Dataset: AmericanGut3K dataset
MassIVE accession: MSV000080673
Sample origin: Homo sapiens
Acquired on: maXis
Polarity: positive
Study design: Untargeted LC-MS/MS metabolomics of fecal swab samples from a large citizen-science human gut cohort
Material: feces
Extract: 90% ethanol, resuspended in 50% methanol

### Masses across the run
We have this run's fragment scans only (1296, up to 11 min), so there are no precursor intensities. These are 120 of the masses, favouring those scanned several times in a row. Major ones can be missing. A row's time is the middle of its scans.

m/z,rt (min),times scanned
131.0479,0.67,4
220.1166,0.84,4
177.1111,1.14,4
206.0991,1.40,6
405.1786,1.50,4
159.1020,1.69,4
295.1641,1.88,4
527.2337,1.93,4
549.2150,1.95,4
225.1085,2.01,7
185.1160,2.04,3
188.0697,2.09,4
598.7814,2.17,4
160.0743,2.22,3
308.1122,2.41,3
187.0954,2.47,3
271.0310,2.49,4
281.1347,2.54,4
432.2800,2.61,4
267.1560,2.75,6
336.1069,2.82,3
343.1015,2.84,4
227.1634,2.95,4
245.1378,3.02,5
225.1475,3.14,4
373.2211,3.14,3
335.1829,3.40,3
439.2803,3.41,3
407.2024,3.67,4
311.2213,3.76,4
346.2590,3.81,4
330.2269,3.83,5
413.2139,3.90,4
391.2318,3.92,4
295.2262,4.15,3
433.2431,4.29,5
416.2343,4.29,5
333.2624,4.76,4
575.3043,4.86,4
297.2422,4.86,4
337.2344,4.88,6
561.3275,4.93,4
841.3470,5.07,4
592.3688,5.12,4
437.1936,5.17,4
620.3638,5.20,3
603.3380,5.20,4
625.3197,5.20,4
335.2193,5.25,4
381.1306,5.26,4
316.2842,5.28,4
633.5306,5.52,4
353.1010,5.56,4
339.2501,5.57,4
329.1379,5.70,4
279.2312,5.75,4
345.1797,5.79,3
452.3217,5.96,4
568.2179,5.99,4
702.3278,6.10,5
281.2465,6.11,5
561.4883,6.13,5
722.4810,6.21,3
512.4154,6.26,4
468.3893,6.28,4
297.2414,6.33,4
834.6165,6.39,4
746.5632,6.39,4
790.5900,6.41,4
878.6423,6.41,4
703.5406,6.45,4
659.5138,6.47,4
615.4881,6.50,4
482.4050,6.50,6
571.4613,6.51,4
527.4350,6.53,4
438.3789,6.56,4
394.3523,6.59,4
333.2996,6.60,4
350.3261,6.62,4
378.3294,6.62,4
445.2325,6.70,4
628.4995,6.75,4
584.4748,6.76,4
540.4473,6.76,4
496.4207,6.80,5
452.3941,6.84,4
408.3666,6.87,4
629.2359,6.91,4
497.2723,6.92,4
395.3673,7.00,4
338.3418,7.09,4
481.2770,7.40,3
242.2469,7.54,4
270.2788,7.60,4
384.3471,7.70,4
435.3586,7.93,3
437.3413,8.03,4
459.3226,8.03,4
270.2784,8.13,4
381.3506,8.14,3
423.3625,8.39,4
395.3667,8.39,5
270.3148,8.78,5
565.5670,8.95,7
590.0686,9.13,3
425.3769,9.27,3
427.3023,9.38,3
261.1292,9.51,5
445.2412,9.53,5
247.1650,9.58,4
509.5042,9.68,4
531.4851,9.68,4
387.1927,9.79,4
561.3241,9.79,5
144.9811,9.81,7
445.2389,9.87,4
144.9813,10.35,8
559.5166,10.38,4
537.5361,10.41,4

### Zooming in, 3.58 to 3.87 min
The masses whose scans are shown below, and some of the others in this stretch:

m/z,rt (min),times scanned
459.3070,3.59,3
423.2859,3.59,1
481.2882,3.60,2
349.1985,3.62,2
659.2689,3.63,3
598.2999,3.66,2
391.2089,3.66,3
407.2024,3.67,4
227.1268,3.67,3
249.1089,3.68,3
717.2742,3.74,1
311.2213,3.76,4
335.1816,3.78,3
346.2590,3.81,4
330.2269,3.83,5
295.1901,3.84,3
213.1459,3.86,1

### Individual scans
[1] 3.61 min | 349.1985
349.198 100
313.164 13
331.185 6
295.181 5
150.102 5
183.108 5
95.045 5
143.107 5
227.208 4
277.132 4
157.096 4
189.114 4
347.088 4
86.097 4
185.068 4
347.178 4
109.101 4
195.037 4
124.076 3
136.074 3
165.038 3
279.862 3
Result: Small ions: 150.102 C8H12N3+, 124.076 C7H10NO+, 109.101 C8H13+.

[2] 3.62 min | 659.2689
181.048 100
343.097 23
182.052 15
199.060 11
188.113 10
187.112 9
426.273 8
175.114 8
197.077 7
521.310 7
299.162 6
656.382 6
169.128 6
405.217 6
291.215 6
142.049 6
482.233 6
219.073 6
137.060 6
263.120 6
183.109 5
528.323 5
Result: Best ion formula, uncertain: C34H43O13+.

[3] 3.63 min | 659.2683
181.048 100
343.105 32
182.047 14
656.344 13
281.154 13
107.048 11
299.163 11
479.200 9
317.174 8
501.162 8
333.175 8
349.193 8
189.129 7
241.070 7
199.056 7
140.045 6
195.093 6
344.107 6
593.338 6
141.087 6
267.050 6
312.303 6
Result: Best ion formula, uncertain: C34H43O13+. A better scan would help confirm this.

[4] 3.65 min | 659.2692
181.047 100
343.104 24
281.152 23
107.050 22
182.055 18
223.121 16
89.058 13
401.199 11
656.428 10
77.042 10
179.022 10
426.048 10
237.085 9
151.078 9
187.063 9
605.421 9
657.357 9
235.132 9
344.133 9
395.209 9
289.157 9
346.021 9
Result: Best ion formula, uncertain: C34H43O13+. A better scan would help confirm this. Some main peaks are unassigned, so the spectrum may be mixed.

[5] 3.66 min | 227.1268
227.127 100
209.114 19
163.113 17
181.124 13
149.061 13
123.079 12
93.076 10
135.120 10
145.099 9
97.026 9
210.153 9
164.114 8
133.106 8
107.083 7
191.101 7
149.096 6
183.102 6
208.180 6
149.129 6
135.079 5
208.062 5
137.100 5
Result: Best ion formula, uncertain: C12H19O4+.

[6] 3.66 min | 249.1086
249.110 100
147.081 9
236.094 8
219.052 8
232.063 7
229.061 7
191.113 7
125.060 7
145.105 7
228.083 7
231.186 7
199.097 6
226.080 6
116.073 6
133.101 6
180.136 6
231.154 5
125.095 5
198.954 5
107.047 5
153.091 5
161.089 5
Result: Best ion formula, uncertain: C12H18NaO4+. Another ion of the same compound would help confirm this.

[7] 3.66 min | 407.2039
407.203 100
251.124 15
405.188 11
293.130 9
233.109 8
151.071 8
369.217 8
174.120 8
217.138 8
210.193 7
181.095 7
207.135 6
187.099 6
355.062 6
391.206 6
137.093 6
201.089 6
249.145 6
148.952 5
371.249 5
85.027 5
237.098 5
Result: Best ion formula, uncertain: C20H32NaO7+. The call may need more than this one scan.

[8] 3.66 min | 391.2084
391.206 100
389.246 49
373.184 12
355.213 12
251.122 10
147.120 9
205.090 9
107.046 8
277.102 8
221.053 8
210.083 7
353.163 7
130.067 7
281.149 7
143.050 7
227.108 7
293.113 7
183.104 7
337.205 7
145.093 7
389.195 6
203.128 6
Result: Best ion formula, uncertain: C20H32NaO6+. The call may need more than this one scan.

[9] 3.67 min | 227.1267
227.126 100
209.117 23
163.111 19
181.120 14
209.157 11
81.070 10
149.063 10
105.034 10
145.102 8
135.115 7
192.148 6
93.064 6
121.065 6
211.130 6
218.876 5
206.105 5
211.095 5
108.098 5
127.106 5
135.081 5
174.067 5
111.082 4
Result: Best ion formula, uncertain: C12H19O4+.

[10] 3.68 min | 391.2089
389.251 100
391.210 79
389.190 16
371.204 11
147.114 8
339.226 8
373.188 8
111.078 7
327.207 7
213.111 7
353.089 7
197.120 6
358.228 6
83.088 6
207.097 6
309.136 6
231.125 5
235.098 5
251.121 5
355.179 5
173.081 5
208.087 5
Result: Best ion formula, uncertain: C20H32NaO6+.

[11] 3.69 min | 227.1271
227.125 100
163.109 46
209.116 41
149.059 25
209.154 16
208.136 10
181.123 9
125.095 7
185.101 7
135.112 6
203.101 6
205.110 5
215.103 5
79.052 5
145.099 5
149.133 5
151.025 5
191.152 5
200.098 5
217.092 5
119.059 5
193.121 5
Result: Losses from the precursor: H2O to 209.116. Small ions: 149.133 C11H17+, 135.112 C5H15N2O2+.

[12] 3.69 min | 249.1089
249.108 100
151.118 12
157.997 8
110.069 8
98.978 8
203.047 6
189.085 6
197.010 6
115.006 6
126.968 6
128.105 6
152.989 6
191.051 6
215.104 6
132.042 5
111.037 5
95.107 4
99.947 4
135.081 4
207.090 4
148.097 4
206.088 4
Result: Best ion formula, uncertain: C12H18NaO4+. Another ion of the same compound would help confirm this.

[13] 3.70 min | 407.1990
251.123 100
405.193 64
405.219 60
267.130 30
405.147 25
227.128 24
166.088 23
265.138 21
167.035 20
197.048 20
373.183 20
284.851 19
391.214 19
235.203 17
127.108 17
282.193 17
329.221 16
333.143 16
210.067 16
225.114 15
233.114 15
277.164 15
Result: Unknown.

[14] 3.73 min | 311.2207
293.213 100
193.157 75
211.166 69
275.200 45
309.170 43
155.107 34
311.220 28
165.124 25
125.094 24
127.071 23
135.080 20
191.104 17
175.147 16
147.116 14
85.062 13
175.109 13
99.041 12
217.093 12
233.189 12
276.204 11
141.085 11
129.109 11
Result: Ion C18H31O4+, likely [M+H]+ of C18H30O4; structure open. Some main peaks are unassigned, so the spectrum may be mixed.

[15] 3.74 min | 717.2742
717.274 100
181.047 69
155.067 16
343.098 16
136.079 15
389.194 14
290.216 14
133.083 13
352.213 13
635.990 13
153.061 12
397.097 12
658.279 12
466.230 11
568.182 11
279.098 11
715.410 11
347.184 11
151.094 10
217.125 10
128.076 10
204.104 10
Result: No confident match or formula.

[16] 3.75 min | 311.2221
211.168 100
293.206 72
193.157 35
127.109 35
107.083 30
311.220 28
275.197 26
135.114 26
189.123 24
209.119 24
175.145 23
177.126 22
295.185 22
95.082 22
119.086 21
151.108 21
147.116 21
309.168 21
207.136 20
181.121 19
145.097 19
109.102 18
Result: Best ion formula, uncertain: C18H31O4+. A better scan would help confirm this. Some main peaks are unassigned, so the spectrum may be mixed.

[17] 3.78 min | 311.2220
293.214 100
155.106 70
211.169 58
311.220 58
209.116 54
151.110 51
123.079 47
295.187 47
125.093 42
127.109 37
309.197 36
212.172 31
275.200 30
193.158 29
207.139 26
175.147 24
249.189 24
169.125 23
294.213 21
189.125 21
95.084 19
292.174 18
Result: Ion C18H31O4+, likely [M+H]+ of C18H30O4; structure open.

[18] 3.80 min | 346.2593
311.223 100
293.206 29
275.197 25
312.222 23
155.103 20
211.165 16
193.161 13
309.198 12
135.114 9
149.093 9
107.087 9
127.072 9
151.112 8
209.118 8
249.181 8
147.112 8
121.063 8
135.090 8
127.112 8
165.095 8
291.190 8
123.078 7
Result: Best ion formula, uncertain: C18H36NO5+. Some main peaks are unassigned, so the spectrum may be mixed.

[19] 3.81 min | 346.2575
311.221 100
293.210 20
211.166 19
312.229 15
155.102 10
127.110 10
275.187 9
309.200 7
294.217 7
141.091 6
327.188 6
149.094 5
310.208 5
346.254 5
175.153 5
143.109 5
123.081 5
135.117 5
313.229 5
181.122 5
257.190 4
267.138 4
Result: Ion C18H36NO5+, likely [M+NH4]+ of C18H32O5; structure open. Estimated probability 0.92.
Peaks:
346.254 C18H36NO5+ (precursor)
311.221 C18H31O4+
293.210 C18H29O3+
257.190 C18H25O+
181.122 C11H17O2+
141.091 C8H13O2+
135.117 C10H15+
123.081 C8H11O+

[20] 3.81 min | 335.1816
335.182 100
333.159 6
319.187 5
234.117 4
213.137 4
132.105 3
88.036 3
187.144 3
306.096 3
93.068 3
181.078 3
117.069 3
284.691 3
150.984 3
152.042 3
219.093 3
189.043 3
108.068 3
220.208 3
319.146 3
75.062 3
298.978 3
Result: Best ion formula, uncertain: C17H28NaO5+. Another ion of the same compound would help confirm this.

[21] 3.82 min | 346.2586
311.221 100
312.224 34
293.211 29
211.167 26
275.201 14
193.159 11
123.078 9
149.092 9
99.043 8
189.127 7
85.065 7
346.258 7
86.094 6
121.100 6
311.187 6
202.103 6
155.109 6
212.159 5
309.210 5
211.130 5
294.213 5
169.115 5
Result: Best ion formula, uncertain: C18H36NO5+. A better scan would help confirm this. Estimated probability 0.72.
Peaks:
346.258 C18H36NO5+ (precursor)
311.221 C18H31O4+
293.211 C18H29O3+
275.201 C18H27O2+
189.127 C13H17O+
99.043 C5H7O2+
85.065 C5H9O+

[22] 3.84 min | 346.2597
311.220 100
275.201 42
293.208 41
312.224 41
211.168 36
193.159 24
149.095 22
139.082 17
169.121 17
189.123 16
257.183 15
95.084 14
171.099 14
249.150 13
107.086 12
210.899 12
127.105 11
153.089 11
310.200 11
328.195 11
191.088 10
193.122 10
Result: Best ion formula, uncertain: C18H36NO5+. Some main peaks are unassigned, so the spectrum may be mixed.

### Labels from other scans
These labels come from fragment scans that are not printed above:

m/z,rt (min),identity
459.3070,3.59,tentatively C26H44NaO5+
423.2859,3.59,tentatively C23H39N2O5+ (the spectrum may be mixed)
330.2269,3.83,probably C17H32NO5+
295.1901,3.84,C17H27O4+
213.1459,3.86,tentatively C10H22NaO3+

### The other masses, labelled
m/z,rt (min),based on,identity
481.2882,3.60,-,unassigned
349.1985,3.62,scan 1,unassigned
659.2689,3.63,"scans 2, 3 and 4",tentatively C34H43O13+
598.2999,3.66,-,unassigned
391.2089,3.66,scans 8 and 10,tentatively C20H32NaO6+
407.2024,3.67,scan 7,tentatively C20H32NaO7+
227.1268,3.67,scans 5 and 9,tentatively C12H19O4+
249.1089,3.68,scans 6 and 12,tentatively C12H18NaO4+
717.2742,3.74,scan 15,unassigned
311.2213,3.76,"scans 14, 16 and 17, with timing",probably [M+H-H2O]+ of the molecule that gives 346.2590 (C18H32O5)
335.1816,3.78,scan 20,tentatively C17H28NaO5+
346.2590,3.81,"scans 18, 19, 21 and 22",probably C18H32O5 [M+NH4]+

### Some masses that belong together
- At 3.81 min, 2 masses probably come from one molecule, C18H32O5: 346.2590 [M+NH4]+ and 311.2213 [M+H-H2O]+.